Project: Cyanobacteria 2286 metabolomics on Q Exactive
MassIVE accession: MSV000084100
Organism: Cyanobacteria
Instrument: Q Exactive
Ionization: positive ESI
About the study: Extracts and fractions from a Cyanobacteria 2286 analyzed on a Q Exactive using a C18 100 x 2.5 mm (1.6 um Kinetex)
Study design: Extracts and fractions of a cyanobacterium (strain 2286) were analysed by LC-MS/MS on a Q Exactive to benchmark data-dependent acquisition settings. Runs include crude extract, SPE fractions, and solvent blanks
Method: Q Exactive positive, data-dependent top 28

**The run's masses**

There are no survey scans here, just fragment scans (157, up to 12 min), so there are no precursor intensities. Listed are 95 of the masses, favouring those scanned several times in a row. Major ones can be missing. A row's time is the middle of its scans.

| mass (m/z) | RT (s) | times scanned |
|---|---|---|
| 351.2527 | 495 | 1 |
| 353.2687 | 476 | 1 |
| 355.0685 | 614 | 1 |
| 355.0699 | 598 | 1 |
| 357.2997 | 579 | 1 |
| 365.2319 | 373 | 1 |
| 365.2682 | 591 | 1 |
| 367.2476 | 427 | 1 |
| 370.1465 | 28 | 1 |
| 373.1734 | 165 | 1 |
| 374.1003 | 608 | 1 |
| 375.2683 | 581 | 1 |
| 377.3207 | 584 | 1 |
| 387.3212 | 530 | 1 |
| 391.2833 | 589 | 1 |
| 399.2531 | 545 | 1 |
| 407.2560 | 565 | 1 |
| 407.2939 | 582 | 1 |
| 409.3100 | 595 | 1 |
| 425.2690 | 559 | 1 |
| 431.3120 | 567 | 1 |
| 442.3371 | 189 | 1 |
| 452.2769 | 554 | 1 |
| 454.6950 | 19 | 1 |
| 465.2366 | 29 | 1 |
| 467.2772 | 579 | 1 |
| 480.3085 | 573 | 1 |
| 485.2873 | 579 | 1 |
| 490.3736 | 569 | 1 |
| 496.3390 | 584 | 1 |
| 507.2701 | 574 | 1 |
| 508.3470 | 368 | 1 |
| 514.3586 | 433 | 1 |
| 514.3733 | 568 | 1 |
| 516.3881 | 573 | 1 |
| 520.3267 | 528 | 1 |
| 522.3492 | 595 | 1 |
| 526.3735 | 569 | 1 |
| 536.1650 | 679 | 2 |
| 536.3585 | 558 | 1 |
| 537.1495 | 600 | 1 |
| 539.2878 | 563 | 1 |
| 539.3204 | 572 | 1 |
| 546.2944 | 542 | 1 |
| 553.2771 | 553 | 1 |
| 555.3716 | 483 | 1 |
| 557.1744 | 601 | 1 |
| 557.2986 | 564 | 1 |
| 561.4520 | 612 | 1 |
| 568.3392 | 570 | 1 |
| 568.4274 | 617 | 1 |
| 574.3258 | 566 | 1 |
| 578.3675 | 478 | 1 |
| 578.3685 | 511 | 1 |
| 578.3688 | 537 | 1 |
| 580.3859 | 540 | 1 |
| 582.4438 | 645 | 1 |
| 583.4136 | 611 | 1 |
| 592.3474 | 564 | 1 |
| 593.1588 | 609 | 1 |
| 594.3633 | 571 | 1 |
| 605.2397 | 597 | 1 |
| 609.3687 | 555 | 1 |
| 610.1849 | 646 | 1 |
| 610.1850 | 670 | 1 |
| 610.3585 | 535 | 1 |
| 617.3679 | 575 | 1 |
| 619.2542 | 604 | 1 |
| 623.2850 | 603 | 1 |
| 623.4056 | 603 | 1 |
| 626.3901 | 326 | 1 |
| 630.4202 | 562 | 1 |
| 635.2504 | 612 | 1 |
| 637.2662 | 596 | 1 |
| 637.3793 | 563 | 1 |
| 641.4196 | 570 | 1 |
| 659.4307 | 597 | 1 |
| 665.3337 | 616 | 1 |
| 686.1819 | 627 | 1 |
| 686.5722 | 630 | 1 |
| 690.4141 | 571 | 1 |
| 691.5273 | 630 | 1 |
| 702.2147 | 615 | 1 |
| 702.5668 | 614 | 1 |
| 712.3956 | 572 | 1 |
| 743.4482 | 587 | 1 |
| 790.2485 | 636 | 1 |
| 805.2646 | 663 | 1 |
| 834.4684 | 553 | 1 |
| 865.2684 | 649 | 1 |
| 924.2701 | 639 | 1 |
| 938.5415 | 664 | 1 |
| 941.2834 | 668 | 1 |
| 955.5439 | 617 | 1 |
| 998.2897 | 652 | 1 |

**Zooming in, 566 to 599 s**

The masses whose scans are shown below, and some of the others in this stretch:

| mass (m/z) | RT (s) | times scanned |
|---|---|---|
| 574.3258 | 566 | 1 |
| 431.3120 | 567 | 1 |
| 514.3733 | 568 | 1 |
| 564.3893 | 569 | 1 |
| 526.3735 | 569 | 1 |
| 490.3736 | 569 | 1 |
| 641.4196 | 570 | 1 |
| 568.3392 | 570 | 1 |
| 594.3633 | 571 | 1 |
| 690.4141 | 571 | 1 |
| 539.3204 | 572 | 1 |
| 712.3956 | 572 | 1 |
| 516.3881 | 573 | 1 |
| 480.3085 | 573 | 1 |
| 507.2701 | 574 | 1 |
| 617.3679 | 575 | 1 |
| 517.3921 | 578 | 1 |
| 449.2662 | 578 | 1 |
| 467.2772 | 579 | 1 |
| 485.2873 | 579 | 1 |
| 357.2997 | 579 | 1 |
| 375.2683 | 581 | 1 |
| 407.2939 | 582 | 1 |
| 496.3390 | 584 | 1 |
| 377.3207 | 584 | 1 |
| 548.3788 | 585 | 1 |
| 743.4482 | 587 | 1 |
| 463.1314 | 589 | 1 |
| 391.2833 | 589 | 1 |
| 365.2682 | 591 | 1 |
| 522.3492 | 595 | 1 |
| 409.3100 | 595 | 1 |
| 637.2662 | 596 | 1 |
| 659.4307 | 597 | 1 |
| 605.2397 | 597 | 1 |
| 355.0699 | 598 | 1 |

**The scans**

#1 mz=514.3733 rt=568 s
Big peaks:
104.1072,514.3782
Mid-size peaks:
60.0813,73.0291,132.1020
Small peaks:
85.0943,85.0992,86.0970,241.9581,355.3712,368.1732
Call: [M+H]+ of C28H51NO7; a weak lead is LDGCC 18:2, CCCCCC=CCC=CCCCCCCCC(=O)OCC(O)COC(OCC[N+](C)(C)C)C(=O)[O-] or something close to it. (p = 0.53). Likely class: Fatty Acyls.
Peaks:
- m/z 514.3782 precursor
- m/z 132.1020 C6H14NO2+
- m/z 104.1072 C5H14NO+
- m/z 86.0970 C5H12N+
- m/z 73.0291 C3H5O2+
- m/z 60.0813 C3H10N+

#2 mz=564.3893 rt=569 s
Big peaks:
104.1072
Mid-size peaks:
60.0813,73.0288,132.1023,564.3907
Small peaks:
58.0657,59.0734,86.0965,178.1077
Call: Formula candidates: C32H54NO7+ 0.76. Assuming C32H54NO7+: assigned product ions: 132.1023 C6H14NO2+, 104.1072 C5H14NO+, 86.0965 C5H12N+, 73.0288 C3H5O2+, 60.0813 C3H10N+. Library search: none.

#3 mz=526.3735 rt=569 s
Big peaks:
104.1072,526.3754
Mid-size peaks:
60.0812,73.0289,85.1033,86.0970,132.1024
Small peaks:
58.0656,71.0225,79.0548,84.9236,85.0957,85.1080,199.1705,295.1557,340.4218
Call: Formula candidates: C29H52NO7+ 0.61. The first would be C29H51NO7 as [M+H]+. Assuming C29H52NO7+: assigned ions: 132.1024 C6H14NO2+, 104.1072 C5H14NO+, 86.0970 C5H12N+, 73.0289 C3H5O2+, 60.0812 C3H10N+. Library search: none.

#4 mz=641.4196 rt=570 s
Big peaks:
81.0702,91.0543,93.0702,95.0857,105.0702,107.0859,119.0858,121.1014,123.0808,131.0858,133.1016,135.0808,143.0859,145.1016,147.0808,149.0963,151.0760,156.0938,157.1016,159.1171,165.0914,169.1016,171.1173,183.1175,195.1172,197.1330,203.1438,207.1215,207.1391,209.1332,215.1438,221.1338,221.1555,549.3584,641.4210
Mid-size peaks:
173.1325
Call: Ion formula probably C42H57O5+. This scan alone may not settle the call. (p = 0.87).
Peaks:
- m/z 641.4210 precursor
- m/z 549.3584 C35H49O5+ (loss of C7H8)
- m/z 221.1555 C14H21O2+
- m/z 221.1338 C17H17+
- m/z 215.1438 C15H19O+
- m/z 209.1332 C16H17+
- m/z 207.1391 C13H19O2+
- m/z 203.1438 C14H19O+
- m/z 197.1330 C15H17+
- m/z 195.1172 C15H15+
- m/z 183.1175 C14H15+
- m/z 173.1325 C13H17+
- m/z 171.1173 C13H15+
- m/z 169.1016 C13H13+
- m/z 165.0914 C10H13O2+
- m/z 159.1171 C12H15+
- m/z 157.1016 C12H13+
- m/z 156.0938 C12H12+•
- m/z 151.0760 C9H11O2+
- m/z 149.0963 C10H13O+
- m/z 147.0808 C10H11O+
- m/z 145.1016 C11H13+
- m/z 143.0859 C11H11+
- m/z 135.0808 C9H11O+
- m/z 133.1016 C10H13+
- m/z 131.0858 C10H11+
- m/z 123.0808 C8H11O+
- m/z 121.1014 C9H13+
- m/z 119.0858 C9H11+
- m/z 107.0859 C8H11+
- m/z 105.0702 C8H9+
- m/z 95.0857 C7H11+
- m/z 93.0702 C7H9+
- m/z 91.0543 C7H7+
- m/z 81.0702 C6H9+

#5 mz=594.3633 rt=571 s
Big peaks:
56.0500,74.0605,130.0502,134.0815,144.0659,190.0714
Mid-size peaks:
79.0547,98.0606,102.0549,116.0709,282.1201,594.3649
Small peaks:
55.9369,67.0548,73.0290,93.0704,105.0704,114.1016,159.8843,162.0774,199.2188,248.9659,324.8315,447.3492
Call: Small ions: 144.0659 C6H10NO3+, 134.0815 C5H12NO3+, 130.0502 C5H8NO3+, 116.0709 C5H10NO2+, 102.0549 C4H8NO2+, 98.0606 C5H8NO+, 79.0547 C6H7+, 74.0605 C3H8NO+, 56.0500 C3H6N+. Formula candidates: C32H52NO9+ 0.50. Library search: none.

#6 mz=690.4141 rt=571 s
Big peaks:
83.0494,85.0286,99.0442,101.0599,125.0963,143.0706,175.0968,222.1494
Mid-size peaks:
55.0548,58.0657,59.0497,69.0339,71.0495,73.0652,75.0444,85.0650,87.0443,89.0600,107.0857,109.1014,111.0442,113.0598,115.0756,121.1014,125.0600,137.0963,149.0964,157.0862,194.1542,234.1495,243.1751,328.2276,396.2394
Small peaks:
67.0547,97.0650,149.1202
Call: Small ions: 121.1014 C9H13+, 109.1014 C8H13+, 107.0857 C8H11+, 89.0600 C4H9O2+, 87.0443 C4H7O2+, 85.0286 C4H5O2+, 75.0444 C3H7O2+, 73.0652 C4H9O+, 71.0495 C4H7O+, 69.0339 C4H5O+, 59.0497 C3H7O+, 58.0657 C3H8N+, 55.0548 C4H7+. Formula candidates: C38H61NO8P+ 0.21. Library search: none.

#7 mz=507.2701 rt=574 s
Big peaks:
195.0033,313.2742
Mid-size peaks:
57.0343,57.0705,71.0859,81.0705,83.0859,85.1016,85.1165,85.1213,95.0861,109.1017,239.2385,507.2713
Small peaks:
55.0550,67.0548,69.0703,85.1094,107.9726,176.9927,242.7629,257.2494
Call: Likely the lipid LPG 16:0 (C22H45O9P, [M+Na]+). (p = 0.85).
Peaks:
- m/z 507.2713 precursor
- m/z 313.2742 C19H37O3+ (loss of C3H8NaO6P)
- m/z 239.2385 C16H31O+
- m/z 195.0033 C3H9NaO6P+
- m/z 176.9927 C3H7NaO5P+
- m/z 109.1017 C8H13+
- m/z 95.0861 C7H11+
- m/z 85.1016 C6H13+
- m/z 83.0859 C6H11+
- m/z 81.0705 C6H9+
- m/z 71.0859 C5H11+
- m/z 67.0548 C5H7+
- m/z 57.0705 C4H9+
- m/z 57.0343 C3H5O+

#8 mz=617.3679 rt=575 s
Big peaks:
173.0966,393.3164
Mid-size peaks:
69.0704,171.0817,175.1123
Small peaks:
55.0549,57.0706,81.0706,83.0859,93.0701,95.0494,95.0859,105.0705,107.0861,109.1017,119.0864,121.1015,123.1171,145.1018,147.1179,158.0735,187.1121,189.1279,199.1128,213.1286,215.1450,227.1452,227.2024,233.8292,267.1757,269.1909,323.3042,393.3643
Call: Small ions: 69.0704 C5H9+. Formula candidates: C35H53O9+ 0.50. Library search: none.

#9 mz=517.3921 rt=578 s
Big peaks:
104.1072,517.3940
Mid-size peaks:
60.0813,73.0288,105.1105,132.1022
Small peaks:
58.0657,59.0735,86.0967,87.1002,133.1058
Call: Small ions: 104.1072 C5H14NO+, 73.0288 C3H5O2+, 60.0813 C3H10N+. No formula scored well. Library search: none.

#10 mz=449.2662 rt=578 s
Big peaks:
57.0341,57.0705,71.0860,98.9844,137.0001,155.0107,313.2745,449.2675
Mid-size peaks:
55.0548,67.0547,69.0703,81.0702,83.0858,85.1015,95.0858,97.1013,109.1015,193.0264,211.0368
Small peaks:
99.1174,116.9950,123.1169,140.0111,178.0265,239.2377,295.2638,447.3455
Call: Small ions: 109.1015 C8H13+, 97.1013 C7H13+, 95.0858 C7H11+, 85.1015 C6H13+, 83.0858 C6H11+, 81.0702 C6H9+, 71.0860 C5H11+, 69.0703 C5H9+, 67.0547 C5H7+, 57.0705 C4H9+, 57.0341 C3H5O+, 55.0548 C4H7+. Formula candidates: C22H42O7P+ 0.28. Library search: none.

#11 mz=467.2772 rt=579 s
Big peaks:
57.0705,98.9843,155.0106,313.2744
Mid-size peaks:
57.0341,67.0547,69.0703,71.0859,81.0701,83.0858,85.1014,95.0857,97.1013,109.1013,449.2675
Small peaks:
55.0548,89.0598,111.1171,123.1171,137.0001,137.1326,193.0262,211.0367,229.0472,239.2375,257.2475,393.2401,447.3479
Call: Ion formula probably C22H44O8P+. (p = 0.68). Likely class: Glycerophospholipids.
Peaks:
- m/z 449.2675 C22H42O7P+ (loss of H2O)
- m/z 313.2744 C19H37O3+ (loss of C3H7O5P)
- m/z 239.2375 C16H31O+
- m/z 155.0106 C3H8O5P+
- m/z 137.0001 C3H6O4P+
- m/z 109.1013 C8H13+
- m/z 98.9843 H4O4P+
- m/z 97.1013 C7H13+
- m/z 95.0857 C7H11+
- m/z 85.1014 C6H13+
- m/z 83.0858 C6H11+
- m/z 81.0701 C6H9+
- m/z 71.0859 C5H11+
- m/z 69.0703 C5H9+
- m/z 67.0547 C5H7+
- m/z 57.0705 C4H9+
- m/z 57.0341 C3H5O+

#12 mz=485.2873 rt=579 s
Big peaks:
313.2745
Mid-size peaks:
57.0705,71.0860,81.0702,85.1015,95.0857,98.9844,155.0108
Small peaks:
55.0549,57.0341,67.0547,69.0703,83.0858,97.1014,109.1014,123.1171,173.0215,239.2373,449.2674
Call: Tentatively the lipid LPG 16:0 (C22H45O9P, [M+H]+). (p = 0.67).
Peaks:
- m/z 449.2674 C22H42O7P+ (loss of 2 H2O)
- m/z 313.2745 C19H37O3+ (loss of C3H9O6P)
- m/z 155.0108 C3H8O5P+
- m/z 109.1014 C8H13+
- m/z 98.9844 H4O4P+
- m/z 95.0857 C7H11+
- m/z 85.1015 C6H13+
- m/z 83.0858 C6H11+
- m/z 81.0702 C6H9+
- m/z 71.0860 C5H11+
- m/z 67.0547 C5H7+
- m/z 57.0705 C4H9+
- m/z 57.0341 C3H5O+

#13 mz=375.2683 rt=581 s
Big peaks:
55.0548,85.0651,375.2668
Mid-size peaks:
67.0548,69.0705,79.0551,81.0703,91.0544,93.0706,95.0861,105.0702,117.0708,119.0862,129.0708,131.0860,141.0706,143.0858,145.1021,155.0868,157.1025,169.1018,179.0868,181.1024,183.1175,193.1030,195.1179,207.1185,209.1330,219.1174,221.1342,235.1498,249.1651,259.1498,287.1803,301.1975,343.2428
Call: Losses from the precursor: CH4O to 343.2428. Formula candidates: C27H35O+ 0.86. Assuming C27H35O+: assigned product ions: 343.2428 C26H31+, 301.1975 C23H25+, 287.1803 C22H23+, 259.1498 C20H19+, 249.1651 C19H21+, 235.1498 C18H19+, 221.1342 C17H17+, 219.1174 C17H15+, 209.1330 C16H17+, 207.1185 C16H15+, 195.1179 C15H15+, 183.1175 C14H15+, 181.1024 C14H13+, 179.0868 C14H11+, 169.1018 C13H13+, 155.0868 C12H11+, 145.1021 C11H13+, 143.0858 C11H11+, 141.0706 C11H9+, 131.0860 C10H11+, 129.0708 C10H9+, 119.0862 C9H11+, 117.0708 C9H9+, 105.0702 C8H9+, 95.0861 C7H11+, 93.0706 C7H9+, 91.0544 C7H7+, 85.0651 C5H9O+, 81.0703 C6H9+, 79.0551 C6H7+, 69.0705 C5H9+, 67.0548 C5H7+, 55.0548 C4H7+. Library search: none.

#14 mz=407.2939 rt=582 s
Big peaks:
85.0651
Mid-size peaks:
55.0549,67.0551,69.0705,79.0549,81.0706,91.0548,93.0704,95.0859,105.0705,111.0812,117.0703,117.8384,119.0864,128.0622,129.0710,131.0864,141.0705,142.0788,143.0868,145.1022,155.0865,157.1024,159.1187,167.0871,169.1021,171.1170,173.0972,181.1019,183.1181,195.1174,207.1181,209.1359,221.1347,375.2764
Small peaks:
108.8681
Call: Formula candidates: C28H39O2+ 0.83. Assuming C28H39O2+: fragment formulas: 207.1181 C16H15+, 195.1174 C15H15+, 183.1181 C14H15+, 181.1019 C14H13+, 173.0972 C12H13O+, 171.1170 C13H15+, 169.1021 C13H13+, 157.1024 C12H13+, 155.0865 C12H11+, 145.1022 C11H13+, 143.0868 C11H11+, 141.0705 C11H9+, 131.0864 C10H11+, 129.0710 C10H9+, 119.0864 C9H11+, 117.0703 C9H9+, 111.0812 C7H11O+, 105.0705 C8H9+, 95.0859 C7H11+, 93.0704 C7H9+, 91.0548 C7H7+, 85.0651 C5H9O+, 81.0706 C6H9+, 79.0549 C6H7+, 69.0705 C5H9+, 67.0551 C5H7+, 55.0549 C4H7+. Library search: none.

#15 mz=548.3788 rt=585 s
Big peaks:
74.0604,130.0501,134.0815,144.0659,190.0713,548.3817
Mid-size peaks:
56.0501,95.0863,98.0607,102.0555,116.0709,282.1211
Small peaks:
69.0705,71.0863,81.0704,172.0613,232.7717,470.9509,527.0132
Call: Ion formula probably C28H54NO9+. (p = 0.58).
Peaks:
- m/z 548.3817 precursor
- m/z 190.0713 C7H12NO5+
- m/z 144.0659 C6H10NO3+
- m/z 134.0815 C5H12NO3+
- m/z 130.0501 C5H8NO3+
- m/z 116.0709 C5H10NO2+
- m/z 102.0555 C4H8NO2+
- m/z 98.0607 C5H8NO+
- m/z 95.0863 C7H11+
- m/z 74.0604 C3H8NO+
- m/z 56.0501 C3H6N+

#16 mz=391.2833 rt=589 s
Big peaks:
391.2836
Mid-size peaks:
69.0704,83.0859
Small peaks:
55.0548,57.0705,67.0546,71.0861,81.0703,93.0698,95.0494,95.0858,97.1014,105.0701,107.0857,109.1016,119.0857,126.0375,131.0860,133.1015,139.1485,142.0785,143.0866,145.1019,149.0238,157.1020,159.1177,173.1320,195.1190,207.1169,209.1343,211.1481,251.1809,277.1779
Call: Ion formula probably C24H39O4+. (p = 0.79).
Peaks:
- m/z 391.2836 precursor
- m/z 211.1481 C16H19+
- m/z 159.1177 C12H15+
- m/z 157.1020 C12H13+
- m/z 149.0238 C8H5O3+
- m/z 145.1019 C11H13+
- m/z 143.0866 C11H11+
- m/z 139.1485 C10H19+
- m/z 131.0860 C10H11+
- m/z 119.0857 C9H11+
- m/z 109.1016 C8H13+
- m/z 107.0857 C8H11+
- m/z 105.0701 C8H9+
- m/z 97.1014 C7H13+
- m/z 95.0858 C7H11+
- m/z 95.0494 C6H7O+
- m/z 93.0698 C7H9+
- m/z 83.0859 C6H11+
- m/z 81.0703 C6H9+
- m/z 71.0861 C5H11+
- m/z 69.0704 C5H9+
- m/z 57.0705 C4H9+
- m/z 55.0548 C4H7+

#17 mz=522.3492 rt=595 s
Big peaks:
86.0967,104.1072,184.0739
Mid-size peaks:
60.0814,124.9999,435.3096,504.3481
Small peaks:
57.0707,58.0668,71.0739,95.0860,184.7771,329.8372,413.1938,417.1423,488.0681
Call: Small ions: 104.1072 C5H14NO+, 86.0967 C5H12N+, 60.0814 C3H10N+. No formula scored well. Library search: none.

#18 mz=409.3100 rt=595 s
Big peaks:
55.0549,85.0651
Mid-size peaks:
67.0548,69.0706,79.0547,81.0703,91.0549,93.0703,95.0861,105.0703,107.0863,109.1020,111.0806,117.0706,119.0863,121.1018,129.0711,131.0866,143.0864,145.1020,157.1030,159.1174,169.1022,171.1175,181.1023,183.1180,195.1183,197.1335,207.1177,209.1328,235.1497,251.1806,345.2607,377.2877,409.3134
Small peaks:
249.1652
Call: Formula candidates: C28H41O2+ 0.74. Assuming C28H41O2+: assigned ions: 251.1806 C19H23+, 249.1652 C19H21+, 235.1497 C18H19+, 209.1328 C16H17+, 207.1177 C16H15+, 197.1335 C15H17+, 195.1183 C15H15+, 183.1180 C14H15+, 181.1023 C14H13+, 171.1175 C13H15+, 169.1022 C13H13+, 159.1174 C12H15+, 145.1020 C11H13+, 143.0864 C11H11+, 131.0866 C10H11+, 129.0711 C10H9+, 121.1018 C9H13+, 119.0863 C9H11+, 117.0706 C9H9+, 111.0806 C7H11O+, 109.1020 C8H13+, 107.0863 C8H11+, 105.0703 C8H9+, 95.0861 C7H11+, 93.0703 C7H9+, 91.0549 C7H7+, 85.0651 C5H9O+, 81.0703 C6H9+, 79.0547 C6H7+, 69.0706 C5H9+, 67.0548 C5H7+, 55.0549 C4H7+. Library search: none.

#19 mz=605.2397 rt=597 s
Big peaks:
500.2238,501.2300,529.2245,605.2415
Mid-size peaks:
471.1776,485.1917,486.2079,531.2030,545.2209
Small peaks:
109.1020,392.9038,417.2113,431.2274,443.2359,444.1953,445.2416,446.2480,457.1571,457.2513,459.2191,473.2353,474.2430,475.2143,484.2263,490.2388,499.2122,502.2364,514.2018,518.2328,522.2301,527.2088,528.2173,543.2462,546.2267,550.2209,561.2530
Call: [M+H]+ of C35H32N4O6; best candidate, uncertain: C=Cc1c(C)c2cc3nc(c4c5[nH]c(cc6nc(cc1[nH]2)C(C)=C6CC)c(C)c5C(=O)C4(O)C(=O)OC)C(C=CC(=O)O)=C3C. (p = 0.54). Likely class: Tetrapyrroles and derivatives.
Chance of each structure for C35H32N4O6 [M+H]+:
- C=Cc1c(C)c2cc3nc(c4c5[nH]c(cc6nc(cc1[nH]2)C(C)=C6CC)c(C)c5C(=O)C4(O)C(=O)OC)C(C=CC(=O)O)=C3C (54%)
- not listed (46%)
Peaks:
- m/z 605.2415 precursor
- m/z 545.2209 C33H29N4O4+ (loss of C2H4O2)
- m/z 531.2030 C32H27N4O4+ (loss of C3H6O2)
- m/z 529.2245 C33H29N4O3+ (loss of C2H4O3)
- m/z 527.2088 C33H27N4O3+ (loss of C2H6O3)
- m/z 522.2301 C33H32NO5+ (loss of C2HN3O)
- m/z 514.2018 C34H28NO4+ (loss of CH5N3O2)
- m/z 500.2238 C34H30NO3+ (loss of CH3N3O3)
- m/z 486.2079 C33H28NO3+ (loss of C2H5N3O3)
- m/z 474.2430 C33H32NO2+ (loss of C2HN3O4)
- m/z 471.1776 C27H25N3O5+•
- m/z 446.2480 C32H32NO+ (loss of C3HN3O5)
- m/z 445.2416 C30H29N4+ (loss of C5H4O6)

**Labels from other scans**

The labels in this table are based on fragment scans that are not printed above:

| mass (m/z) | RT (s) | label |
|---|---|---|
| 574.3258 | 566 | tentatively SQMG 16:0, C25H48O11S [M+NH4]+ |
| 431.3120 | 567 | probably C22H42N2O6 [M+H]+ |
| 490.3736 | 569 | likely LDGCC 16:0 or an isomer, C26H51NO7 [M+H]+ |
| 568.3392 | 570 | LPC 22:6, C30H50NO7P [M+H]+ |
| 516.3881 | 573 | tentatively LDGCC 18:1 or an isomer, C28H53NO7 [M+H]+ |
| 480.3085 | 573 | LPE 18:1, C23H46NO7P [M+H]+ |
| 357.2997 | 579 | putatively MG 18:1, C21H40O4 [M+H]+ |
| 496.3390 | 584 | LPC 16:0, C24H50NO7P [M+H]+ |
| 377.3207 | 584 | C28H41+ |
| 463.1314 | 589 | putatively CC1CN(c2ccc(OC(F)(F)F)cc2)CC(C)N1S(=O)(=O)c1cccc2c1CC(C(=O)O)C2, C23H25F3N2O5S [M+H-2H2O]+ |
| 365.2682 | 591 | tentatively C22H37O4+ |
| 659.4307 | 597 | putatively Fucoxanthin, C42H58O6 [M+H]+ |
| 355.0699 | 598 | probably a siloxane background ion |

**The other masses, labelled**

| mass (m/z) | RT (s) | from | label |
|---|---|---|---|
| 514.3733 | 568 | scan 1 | tentatively LDGCC 18:2 or an isomer, C28H51NO7 [M+H]+ |
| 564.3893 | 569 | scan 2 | not assigned |
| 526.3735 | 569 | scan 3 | not assigned |
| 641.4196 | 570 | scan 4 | tentatively C42H57O5+ |
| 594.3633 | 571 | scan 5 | not assigned |
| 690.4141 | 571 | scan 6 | not assigned |
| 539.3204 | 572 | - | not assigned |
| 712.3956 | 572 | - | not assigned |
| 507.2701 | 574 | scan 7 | likely LPG 16:0, C22H45O9P [M+Na]+ |
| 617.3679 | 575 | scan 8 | not assigned |
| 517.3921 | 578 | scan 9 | not assigned |
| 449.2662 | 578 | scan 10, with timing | probably [M+H-2H2O]+ of the molecule that gives 485.2873 (tentatively LPG 16:0) |
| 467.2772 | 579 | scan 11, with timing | probably [M+H-H2O]+ of the molecule that gives 485.2873 (tentatively LPG 16:0) |
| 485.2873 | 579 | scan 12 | tentatively LPG 16:0, C22H45O9P [M+H]+ |
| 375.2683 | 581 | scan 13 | not assigned |
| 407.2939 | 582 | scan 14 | not assigned |
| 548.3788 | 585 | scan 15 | tentatively C28H54NO9+ |
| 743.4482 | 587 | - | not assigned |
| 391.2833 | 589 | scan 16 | tentatively C24H39O4+ |
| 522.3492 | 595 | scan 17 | not assigned |
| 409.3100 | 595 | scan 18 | not assigned |
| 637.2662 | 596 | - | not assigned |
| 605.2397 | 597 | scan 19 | tentatively C=Cc1c(C)c2cc3nc(c4c5[nH]c(cc6nc(cc1[nH]2)C(C)=C6CC)c(C)c5C(=O)C4(O)C(=O)OC)C(C=CC(=O)O)=C3C, C35H32N4O6 [M+H]+ |

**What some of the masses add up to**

- At 579 s, 3 masses probably come from one molecule, tentatively LPG 16:0 (C22H45O9P): 485.2873 [M+H]+, 467.2772 [M+H-H2O]+ and 449.2662 [M+H-2H2O]+.